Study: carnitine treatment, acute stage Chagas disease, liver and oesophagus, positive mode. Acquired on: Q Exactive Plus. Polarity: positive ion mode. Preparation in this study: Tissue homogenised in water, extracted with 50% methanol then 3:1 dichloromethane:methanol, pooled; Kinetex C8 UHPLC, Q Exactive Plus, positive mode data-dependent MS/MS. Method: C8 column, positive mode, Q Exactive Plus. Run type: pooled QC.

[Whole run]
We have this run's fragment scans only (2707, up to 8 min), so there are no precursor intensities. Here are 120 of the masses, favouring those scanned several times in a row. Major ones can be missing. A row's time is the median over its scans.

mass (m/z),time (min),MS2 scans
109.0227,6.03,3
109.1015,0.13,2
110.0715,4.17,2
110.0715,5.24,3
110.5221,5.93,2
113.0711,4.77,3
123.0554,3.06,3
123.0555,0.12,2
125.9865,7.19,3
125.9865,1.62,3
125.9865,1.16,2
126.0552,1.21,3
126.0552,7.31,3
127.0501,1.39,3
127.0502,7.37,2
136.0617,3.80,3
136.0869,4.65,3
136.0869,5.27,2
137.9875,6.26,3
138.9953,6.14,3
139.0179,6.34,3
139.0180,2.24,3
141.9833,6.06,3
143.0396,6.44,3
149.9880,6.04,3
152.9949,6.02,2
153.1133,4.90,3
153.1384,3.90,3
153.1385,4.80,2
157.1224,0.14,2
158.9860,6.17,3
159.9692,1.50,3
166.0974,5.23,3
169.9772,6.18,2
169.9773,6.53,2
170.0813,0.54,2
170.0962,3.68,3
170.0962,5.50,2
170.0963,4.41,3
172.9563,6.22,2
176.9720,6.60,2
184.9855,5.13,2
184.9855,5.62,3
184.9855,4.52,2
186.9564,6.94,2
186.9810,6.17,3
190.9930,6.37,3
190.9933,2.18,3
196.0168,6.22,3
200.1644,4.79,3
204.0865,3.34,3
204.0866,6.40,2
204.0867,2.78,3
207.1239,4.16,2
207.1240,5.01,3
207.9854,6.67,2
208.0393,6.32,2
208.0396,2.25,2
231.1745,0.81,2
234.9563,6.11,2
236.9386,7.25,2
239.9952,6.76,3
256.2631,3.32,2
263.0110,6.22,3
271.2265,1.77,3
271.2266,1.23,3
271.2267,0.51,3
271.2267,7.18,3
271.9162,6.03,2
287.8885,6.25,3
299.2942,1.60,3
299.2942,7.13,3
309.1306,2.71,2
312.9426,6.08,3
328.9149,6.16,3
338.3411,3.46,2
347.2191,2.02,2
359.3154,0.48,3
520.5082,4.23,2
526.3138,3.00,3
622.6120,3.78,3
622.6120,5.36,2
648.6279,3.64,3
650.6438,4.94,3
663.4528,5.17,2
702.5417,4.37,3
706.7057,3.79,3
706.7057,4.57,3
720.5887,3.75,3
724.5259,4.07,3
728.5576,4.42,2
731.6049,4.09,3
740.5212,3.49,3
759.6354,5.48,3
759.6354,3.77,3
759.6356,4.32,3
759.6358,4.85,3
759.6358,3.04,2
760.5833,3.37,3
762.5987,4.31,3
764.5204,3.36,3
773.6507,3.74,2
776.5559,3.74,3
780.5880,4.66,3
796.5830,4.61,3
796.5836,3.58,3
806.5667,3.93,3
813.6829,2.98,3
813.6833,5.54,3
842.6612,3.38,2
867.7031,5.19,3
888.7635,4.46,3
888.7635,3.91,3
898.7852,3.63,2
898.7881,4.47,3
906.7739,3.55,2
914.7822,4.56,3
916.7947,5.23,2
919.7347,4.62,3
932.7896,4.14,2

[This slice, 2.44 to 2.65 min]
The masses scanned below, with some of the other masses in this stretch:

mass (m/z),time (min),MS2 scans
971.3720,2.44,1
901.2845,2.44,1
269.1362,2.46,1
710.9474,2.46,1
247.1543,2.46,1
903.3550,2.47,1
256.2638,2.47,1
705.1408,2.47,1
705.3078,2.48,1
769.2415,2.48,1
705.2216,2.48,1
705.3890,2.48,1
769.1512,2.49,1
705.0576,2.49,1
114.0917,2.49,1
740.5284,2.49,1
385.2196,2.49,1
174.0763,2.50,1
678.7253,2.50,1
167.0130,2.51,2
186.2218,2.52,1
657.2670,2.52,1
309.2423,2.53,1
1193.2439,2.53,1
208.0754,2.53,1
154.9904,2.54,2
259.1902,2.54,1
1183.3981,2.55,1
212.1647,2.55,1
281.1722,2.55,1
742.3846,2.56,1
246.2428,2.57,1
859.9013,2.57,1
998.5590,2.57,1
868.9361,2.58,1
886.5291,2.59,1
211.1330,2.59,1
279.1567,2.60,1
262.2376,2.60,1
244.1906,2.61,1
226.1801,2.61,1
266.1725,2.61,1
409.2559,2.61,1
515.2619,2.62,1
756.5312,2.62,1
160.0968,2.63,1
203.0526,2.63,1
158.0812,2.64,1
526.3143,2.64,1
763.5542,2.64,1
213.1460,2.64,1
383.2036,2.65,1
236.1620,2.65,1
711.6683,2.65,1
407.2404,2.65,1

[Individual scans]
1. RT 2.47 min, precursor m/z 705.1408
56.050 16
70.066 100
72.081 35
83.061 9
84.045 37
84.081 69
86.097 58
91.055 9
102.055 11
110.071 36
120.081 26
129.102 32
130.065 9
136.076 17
Small ions: 136.076 C8H10NO+, 130.065 C9H8N+, 129.102 C6H13N2O+, 120.081 C8H10N+, 110.071 C5H8N3+, 102.055 C4H8NO2+, 91.055 C7H7+, 86.097 C5H12N+, 84.081 C5H10N+, 84.045 C4H6NO+, 83.061 C4H7N2+, 72.081 C4H10N+, 70.066 C4H8N+, 56.050 C3H6N+. Commonly read as 136.076 (tyrosine immonium), 120.081 (phenylalanine immonium), 110.071 (histidine immonium), though other structures fit.

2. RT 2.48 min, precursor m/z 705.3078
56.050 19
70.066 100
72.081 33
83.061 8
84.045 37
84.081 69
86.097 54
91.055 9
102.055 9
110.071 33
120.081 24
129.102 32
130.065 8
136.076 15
Small ions: 136.076 C8H10NO+, 130.065 C9H8N+, 129.102 C6H13N2O+, 120.081 C8H10N+, 110.071 C5H8N3+, 102.055 C4H8NO2+, 91.055 C7H7+, 86.097 C5H12N+, 84.081 C5H10N+, 84.045 C4H6NO+, 83.061 C4H7N2+, 72.081 C4H10N+, 70.066 C4H8N+. Commonly read as 136.076 (tyrosine immonium), 120.081 (phenylalanine immonium), 110.071 (histidine immonium), though other structures fit.

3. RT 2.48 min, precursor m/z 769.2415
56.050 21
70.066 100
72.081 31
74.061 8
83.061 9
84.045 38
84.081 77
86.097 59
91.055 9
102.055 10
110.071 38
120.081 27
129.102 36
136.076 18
Small ions: 136.076 C8H10NO+, 129.102 C6H13N2O+, 120.081 C8H10N+, 110.071 C5H8N3+, 102.055 C4H8NO2+, 91.055 C7H7+, 86.097 C5H12N+, 84.081 C5H10N+, 84.045 C4H6NO+, 83.061 C4H7N2+, 74.061 C3H8NO+, 72.081 C4H10N+, 70.066 C4H8N+. Commonly read as 136.076 (tyrosine immonium), 120.081 (phenylalanine immonium), 110.071 (histidine immonium), though other structures fit.

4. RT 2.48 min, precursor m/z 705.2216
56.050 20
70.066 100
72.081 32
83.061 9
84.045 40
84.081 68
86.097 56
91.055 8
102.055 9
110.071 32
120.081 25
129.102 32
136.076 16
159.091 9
Small ions: 136.076 C8H10NO+, 129.102 C6H13N2O+, 120.081 C8H10N+, 110.071 C5H8N3+, 102.055 C4H8NO2+, 91.055 C7H7+, 86.097 C5H12N+, 84.081 C5H10N+, 84.045 C4H6NO+, 83.061 C4H7N2+, 72.081 C4H10N+, 70.066 C4H8N+. Commonly read as 136.076 (tyrosine immonium), 120.081 (phenylalanine immonium), 110.071 (histidine immonium), though other structures fit.

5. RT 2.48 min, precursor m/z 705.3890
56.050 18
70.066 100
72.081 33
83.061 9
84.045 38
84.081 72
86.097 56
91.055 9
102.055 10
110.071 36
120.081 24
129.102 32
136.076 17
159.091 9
Small ions: 136.076 C8H10NO+, 129.102 C6H13N2O+, 120.081 C8H10N+, 110.071 C5H8N3+, 102.055 C4H8NO2+, 91.055 C7H7+, 86.097 C5H12N+, 84.081 C5H10N+, 84.045 C4H6NO+, 83.061 C4H7N2+, 72.081 C4H10N+, 70.066 C4H8N+. Commonly read as 136.076 (tyrosine immonium), 120.081 (phenylalanine immonium), 110.071 (histidine immonium), though other structures fit. Candidate ion formulas, none certain: C44H53N2O6+, score 0.09.

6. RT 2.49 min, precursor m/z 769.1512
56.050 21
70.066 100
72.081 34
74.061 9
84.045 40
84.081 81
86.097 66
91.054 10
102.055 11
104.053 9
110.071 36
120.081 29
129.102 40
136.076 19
Small ions: 136.076 C8H10NO+, 129.102 C6H13N2O+, 120.081 C8H10N+, 110.071 C5H8N3+, 102.055 C4H8NO2+, 91.054 C7H7+, 86.097 C5H12N+, 84.081 C5H10N+, 84.045 C4H6NO+, 74.061 C3H8NO+, 72.081 C4H10N+, 70.066 C4H8N+, 56.050 C3H6N+. Commonly read as 136.076 (tyrosine immonium), 120.081 (phenylalanine immonium), 110.071 (histidine immonium), though other structures fit.

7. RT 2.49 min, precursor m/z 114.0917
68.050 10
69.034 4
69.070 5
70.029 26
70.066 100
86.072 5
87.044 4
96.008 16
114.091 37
C6H12NO+; most likely C6H11NO as [M+H]+. No structure assigned.
Assigned peaks: 68.050 C4H6N+ (loss of C2H6O); 69.034 C4H5O+ (loss of C2H7N); 69.070 C5H9+ (loss of CH3NO); 70.029 C3H4NO+ (loss of C3H8); 70.066 C4H8N+ (loss of C2H4O); 114.091 precursor

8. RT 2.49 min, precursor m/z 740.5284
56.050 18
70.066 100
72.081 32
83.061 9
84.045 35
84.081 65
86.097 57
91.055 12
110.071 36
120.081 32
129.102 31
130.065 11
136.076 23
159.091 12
Small ions: 136.076 C8H10NO+, 130.065 C9H8N+, 129.102 C6H13N2O+, 120.081 C8H10N+, 110.071 C5H8N3+, 91.055 C7H7+, 86.097 C5H12N+, 84.081 C5H10N+, 84.045 C4H6NO+, 83.061 C4H7N2+, 72.081 C4H10N+, 70.066 C4H8N+. Commonly read as 136.076 (tyrosine immonium), 120.081 (phenylalanine immonium), 110.071 (histidine immonium), though other structures fit.

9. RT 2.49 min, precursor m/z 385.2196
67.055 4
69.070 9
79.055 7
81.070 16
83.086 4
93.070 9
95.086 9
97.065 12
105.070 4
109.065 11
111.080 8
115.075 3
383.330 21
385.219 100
Small ions: 111.080 C7H11O+, 109.065 C7H9O+, 105.070 C8H9+, 97.065 C6H9O+, 95.086 C7H11+, 93.070 C7H9+, 83.086 C6H11+, 81.070 C6H9+, 79.055 C6H7+, 69.070 C5H9+, 67.055 C5H7+.

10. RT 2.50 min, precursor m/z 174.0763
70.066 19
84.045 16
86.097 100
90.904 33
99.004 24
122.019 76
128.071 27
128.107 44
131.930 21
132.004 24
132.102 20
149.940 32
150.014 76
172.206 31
C7H12NO4+; most likely C7H11NO4 as [M+H]+. No structure assigned. Some main peaks are unassigned, so the spectrum may be mixed.

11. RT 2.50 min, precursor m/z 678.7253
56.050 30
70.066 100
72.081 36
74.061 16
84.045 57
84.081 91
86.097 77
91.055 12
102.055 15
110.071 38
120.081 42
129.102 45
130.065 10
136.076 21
Small ions: 136.076 C8H10NO+, 130.065 C9H8N+, 129.102 C6H13N2O+, 120.081 C8H10N+, 110.071 C5H8N3+, 102.055 C4H8NO2+, 91.055 C7H7+, 86.097 C5H12N+, 84.081 C5H10N+, 84.045 C4H6NO+, 74.061 C3H8NO+, 72.081 C4H10N+, 70.066 C4H8N+. Commonly read as 136.076 (tyrosine immonium), 120.081 (phenylalanine immonium), 110.071 (histidine immonium), though other structures fit.

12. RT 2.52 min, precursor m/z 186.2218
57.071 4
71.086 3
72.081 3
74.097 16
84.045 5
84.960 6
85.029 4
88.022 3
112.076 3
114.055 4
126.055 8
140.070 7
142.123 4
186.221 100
Ion formula probably C12H28N+. A better scan would help confirm this.

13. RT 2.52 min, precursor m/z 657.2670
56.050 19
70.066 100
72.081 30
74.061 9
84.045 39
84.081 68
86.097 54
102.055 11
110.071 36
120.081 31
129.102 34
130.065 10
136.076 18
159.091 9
Small ions: 136.076 C8H10NO+, 130.065 C9H8N+, 129.102 C6H13N2O+, 120.081 C8H10N+, 110.071 C5H8N3+, 102.055 C4H8NO2+, 86.097 C5H12N+, 84.081 C5H10N+, 84.045 C4H6NO+, 74.061 C3H8NO+, 72.081 C4H10N+, 70.066 C4H8N+. Commonly read as 136.076 (tyrosine immonium), 120.081 (phenylalanine immonium), 110.071 (histidine immonium), though other structures fit.

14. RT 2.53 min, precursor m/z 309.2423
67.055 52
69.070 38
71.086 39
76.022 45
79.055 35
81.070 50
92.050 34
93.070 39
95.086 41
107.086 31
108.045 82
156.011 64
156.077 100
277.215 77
Composition C19H33O3+; not identified further.
Assigned peaks: 67.055 C5H7+; 69.070 C5H9+; 71.086 C5H11+; 79.055 C6H7+; 81.070 C6H9+; 93.070 C7H9+; 95.086 C7H11+; 107.086 C8H11+

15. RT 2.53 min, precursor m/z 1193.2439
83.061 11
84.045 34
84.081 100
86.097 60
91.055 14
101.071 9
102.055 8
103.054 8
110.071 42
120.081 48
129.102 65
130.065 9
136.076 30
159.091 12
Small ions: 159.091 C10H11N2+, 136.076 C8H10NO+, 130.065 C9H8N+, 129.102 C6H13N2O+, 120.081 C8H10N+, 110.071 C5H8N3+, 103.054 C8H7+, 102.055 C4H8NO2+, 101.071 C4H9N2O+, 91.055 C7H7+, 86.097 C5H12N+, 84.081 C5H10N+, 84.045 C4H6NO+, 83.061 C4H7N2+. Commonly read as 136.076 (tyrosine immonium), 120.081 (phenylalanine immonium), 110.071 (histidine immonium), though other structures fit.

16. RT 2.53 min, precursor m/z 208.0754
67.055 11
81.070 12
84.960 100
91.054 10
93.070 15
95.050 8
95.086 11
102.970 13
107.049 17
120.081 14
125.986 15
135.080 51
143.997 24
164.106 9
Small ions: 107.049 C7H7O+, 95.086 C7H11+, 93.070 C7H9+, 91.054 C7H7+, 81.070 C6H9+, 67.055 C5H7+.

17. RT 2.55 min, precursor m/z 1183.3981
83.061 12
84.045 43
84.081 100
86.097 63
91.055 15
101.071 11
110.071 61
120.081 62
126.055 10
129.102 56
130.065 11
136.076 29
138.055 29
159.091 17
Small ions: 138.055 C7H8NO2+, 136.076 C8H10NO+, 130.065 C9H8N+, 129.102 C6H13N2O+, 126.055 C6H8NO2+, 120.081 C8H10N+, 110.071 C5H8N3+, 101.071 C4H9N2O+, 91.055 C7H7+, 86.097 C5H12N+, 84.081 C5H10N+, 84.045 C4H6NO+, 83.061 C4H7N2+. Commonly read as 136.076 (tyrosine immonium), 120.081 (phenylalanine immonium), 110.071 (histidine immonium), though other structures fit.

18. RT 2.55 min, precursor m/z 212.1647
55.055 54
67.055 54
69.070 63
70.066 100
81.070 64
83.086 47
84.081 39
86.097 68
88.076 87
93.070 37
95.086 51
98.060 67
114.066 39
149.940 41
Composition C12H22NO2+; not identified further. A better scan would help confirm this.
Assigned peaks: 55.055 C4H7+; 67.055 C5H7+; 69.070 C5H9+; 70.066 C4H8N+; 81.070 C6H9+; 83.086 C6H11+; 84.081 C5H10N+; 86.097 C5H12N+; 88.076 C4H10NO+; 93.070 C7H9+; 95.086 C7H11+; 98.060 C5H8NO+

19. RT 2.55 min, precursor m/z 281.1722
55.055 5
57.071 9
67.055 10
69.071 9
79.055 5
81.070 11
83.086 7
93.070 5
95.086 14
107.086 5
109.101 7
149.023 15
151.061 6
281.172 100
C14H26NaO4+; most likely C14H26O4 as [M+Na]+. No structure assigned.
Structure candidates for C14H26O4 [M+Na]+, most likely first: 16% Tetradecanedioic acid, O=C(O)CCCCCCCCCCCCC(=O)O; 84% something else
Assigned peaks: 55.055 C4H7+; 57.071 C4H9+; 67.055 C5H7+; 69.071 C5H9+; 79.055 C6H7+; 81.070 C6H9+; 83.086 C6H11+; 93.070 C7H9+; 95.086 C7H11+; 107.086 C8H11+; 109.101 C8H13+; 281.172 precursor

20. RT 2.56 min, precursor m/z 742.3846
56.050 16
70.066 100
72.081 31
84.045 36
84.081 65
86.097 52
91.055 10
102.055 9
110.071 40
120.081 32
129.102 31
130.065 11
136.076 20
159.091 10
Small ions: 136.076 C8H10NO+, 130.065 C9H8N+, 129.102 C6H13N2O+, 120.081 C8H10N+, 110.071 C5H8N3+, 102.055 C4H8NO2+, 91.055 C7H7+, 86.097 C5H12N+, 84.081 C5H10N+, 84.045 C4H6NO+, 72.081 C4H10N+, 70.066 C4H8N+. Commonly read as 136.076 (tyrosine immonium), 120.081 (phenylalanine immonium), 110.071 (histidine immonium), though other structures fit. Candidate ion formulas, none certain: C46H52N3O6+, score 0.11.

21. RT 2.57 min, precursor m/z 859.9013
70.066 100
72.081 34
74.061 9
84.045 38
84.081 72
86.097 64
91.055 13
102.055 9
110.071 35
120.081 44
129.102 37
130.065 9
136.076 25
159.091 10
Small ions: 136.076 C8H10NO+, 130.065 C9H8N+, 129.102 C6H13N2O+, 120.081 C8H10N+, 110.071 C5H8N3+, 102.055 C4H8NO2+, 91.055 C7H7+, 86.097 C5H12N+, 84.081 C5H10N+, 84.045 C4H6NO+, 74.061 C3H8NO+, 72.081 C4H10N+, 70.066 C4H8N+. Commonly read as 136.076 (tyrosine immonium), 120.081 (phenylalanine immonium), 110.071 (histidine immonium), though other structures fit.

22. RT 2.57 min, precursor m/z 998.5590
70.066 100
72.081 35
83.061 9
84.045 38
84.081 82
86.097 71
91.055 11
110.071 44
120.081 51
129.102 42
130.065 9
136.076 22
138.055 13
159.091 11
Small ions: 138.055 C7H8NO2+, 136.076 C8H10NO+, 130.065 C9H8N+, 129.102 C6H13N2O+, 120.081 C8H10N+, 110.071 C5H8N3+, 91.055 C7H7+, 86.097 C5H12N+, 84.081 C5H10N+, 84.045 C4H6NO+, 83.061 C4H7N2+, 72.081 C4H10N+, 70.066 C4H8N+. Commonly read as 136.076 (tyrosine immonium), 120.081 (phenylalanine immonium), 110.071 (histidine immonium), though other structures fit.

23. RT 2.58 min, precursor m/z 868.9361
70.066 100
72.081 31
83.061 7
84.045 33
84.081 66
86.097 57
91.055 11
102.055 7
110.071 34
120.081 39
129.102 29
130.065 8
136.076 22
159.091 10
Small ions: 136.076 C8H10NO+, 130.065 C9H8N+, 129.102 C6H13N2O+, 120.081 C8H10N+, 110.071 C5H8N3+, 102.055 C4H8NO2+, 91.055 C7H7+, 86.097 C5H12N+, 84.081 C5H10N+, 84.045 C4H6NO+, 83.061 C4H7N2+, 72.081 C4H10N+, 70.066 C4H8N+. Commonly read as 136.076 (tyrosine immonium), 120.081 (phenylalanine immonium), 110.071 (histidine immonium), though other structures fit.

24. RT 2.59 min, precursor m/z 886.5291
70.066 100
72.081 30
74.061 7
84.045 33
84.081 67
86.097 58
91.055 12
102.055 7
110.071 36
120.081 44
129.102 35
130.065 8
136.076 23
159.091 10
Small ions: 159.091 C10H11N2+, 136.076 C8H10NO+, 130.065 C9H8N+, 129.102 C6H13N2O+, 120.081 C8H10N+, 110.071 C5H8N3+, 102.055 C4H8NO2+, 91.055 C7H7+, 86.097 C5H12N+, 84.081 C5H10N+, 84.045 C4H6NO+, 74.061 C3H8NO+, 72.081 C4H10N+, 70.066 C4H8N+. Commonly read as 136.076 (tyrosine immonium), 120.081 (phenylalanine immonium), 110.071 (histidine immonium), though other structures fit.

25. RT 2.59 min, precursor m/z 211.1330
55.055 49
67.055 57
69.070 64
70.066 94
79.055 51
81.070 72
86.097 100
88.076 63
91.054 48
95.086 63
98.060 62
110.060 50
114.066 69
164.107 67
Small ions: 95.086 C7H11+, 91.054 C7H7+, 88.076 C4H10NO+, 86.097 C5H12N+, 81.070 C6H9+, 79.055 C6H7+, 69.070 C5H9+, 67.055 C5H7+, 55.055 C4H7+. Commonly read as 91.054 (benzyl or tropylium), 86.097 (leucine or isoleucine immonium), though other structures fit.

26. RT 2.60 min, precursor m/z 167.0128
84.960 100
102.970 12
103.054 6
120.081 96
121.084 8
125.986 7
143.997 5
Likely calcium adduct ion: CaC5H7N2O2+. A better scan would help confirm this.

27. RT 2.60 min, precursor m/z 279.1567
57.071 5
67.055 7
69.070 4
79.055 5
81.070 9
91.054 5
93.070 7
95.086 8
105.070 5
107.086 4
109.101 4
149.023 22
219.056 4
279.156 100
Ion formula probably C14H24NaO4+.
Assigned peaks: 57.071 C4H9+; 67.055 C5H7+; 69.070 C5H9+; 79.055 C6H7+; 81.070 C6H9+; 91.054 C7H7+; 93.070 C7H9+; 95.086 C7H11+; 105.070 C8H9+; 107.086 C8H11+; 109.101 C8H13+; 279.156 precursor

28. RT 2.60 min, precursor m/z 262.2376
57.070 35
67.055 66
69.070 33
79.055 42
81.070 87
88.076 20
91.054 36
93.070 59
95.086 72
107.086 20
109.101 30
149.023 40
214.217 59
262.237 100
Ion formula probably C14H32NO3+. A better scan would help confirm this.
Assigned peaks: 57.070 C4H9+; 67.055 C5H7+; 69.070 C5H9+; 79.055 C6H7+; 81.070 C6H9+; 91.054 C7H7+; 93.070 C7H9+; 95.086 C7H11+; 107.086 C8H11+; 109.101 C8H13+; 214.217 C13H28NO+ (loss of CH4O2); 262.237 precursor

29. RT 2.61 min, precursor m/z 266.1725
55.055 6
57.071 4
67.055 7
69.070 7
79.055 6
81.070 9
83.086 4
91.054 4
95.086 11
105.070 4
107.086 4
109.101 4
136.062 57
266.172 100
Composition C13H25NNaO3+; not identified further. Another ion of the same compound would help confirm this.

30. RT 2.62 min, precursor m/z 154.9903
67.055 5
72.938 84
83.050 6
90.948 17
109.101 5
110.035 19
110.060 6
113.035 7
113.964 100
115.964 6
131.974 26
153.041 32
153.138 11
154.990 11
Likely iron adduct ion: FeC4H7N2O+.

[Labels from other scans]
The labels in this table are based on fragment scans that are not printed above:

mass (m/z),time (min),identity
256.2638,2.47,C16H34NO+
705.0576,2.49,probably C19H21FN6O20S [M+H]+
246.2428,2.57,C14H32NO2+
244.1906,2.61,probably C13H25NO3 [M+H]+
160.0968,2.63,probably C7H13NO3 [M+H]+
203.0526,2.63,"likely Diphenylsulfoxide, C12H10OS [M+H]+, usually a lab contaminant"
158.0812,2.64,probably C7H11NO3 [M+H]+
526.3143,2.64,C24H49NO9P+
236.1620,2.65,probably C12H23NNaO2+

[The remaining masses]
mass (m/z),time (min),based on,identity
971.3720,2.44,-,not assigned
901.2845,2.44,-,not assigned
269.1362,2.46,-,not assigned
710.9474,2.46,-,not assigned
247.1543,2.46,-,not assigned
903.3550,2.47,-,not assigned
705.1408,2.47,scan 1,not assigned
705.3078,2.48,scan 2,not assigned
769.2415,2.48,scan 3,not assigned
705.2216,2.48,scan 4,not assigned
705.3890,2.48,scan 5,not assigned
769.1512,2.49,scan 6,not assigned
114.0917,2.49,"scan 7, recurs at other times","probably C6H11NO [M+H]+ (perhaps background, or a peak's tail)"
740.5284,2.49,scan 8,not assigned
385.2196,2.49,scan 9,not assigned
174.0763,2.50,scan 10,probably C7H11NO4 [M+H]+ (the spectrum may be mixed)
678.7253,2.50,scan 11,not assigned
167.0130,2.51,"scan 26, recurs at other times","probably a calcium adduct ion (perhaps background, or a peak's tail)"
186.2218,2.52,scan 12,tentatively C12H28N+
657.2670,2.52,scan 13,not assigned
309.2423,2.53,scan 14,C19H33O3+
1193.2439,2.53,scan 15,not assigned
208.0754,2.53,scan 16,not assigned
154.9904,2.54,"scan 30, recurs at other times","probably an iron adduct ion (perhaps background, or a peak's tail)"
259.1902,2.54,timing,probably [M+H]+ of the molecule that gives 281.1722 (C14H26O4)
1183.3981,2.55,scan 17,not assigned
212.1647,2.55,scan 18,probably C12H22NO2+
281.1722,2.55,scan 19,probably C14H26O4 [M+Na]+
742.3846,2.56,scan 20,not assigned
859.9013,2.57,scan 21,not assigned
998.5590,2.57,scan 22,not assigned
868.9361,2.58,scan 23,not assigned
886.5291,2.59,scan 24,not assigned
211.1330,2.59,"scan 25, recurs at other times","not assigned (perhaps background, or a peak's tail)"
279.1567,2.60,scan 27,tentatively C14H24NaO4+
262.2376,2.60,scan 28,tentatively C14H32NO3+
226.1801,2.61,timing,probably [M+H-H2O]+ of the molecule that gives 244.1906 (C13H25NO3)
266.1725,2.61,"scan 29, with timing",probably [M+Na]+ of the molecule that gives 244.1906 (C13H25NO3)
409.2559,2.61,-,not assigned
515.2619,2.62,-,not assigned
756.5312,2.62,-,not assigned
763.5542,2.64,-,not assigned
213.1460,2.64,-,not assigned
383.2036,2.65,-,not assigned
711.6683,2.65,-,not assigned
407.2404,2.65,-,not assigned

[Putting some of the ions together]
- At 2.55 min, 2 masses probably come from one molecule, C14H26O4: 281.1722 [M+Na]+ and 259.1902 [M+H]+.
- At 2.61 min, 3 masses probably come from one molecule, C13H25NO3: 244.1906 [M+H]+, 266.1725 [M+Na]+ and 226.1801 [M+H-H2O]+.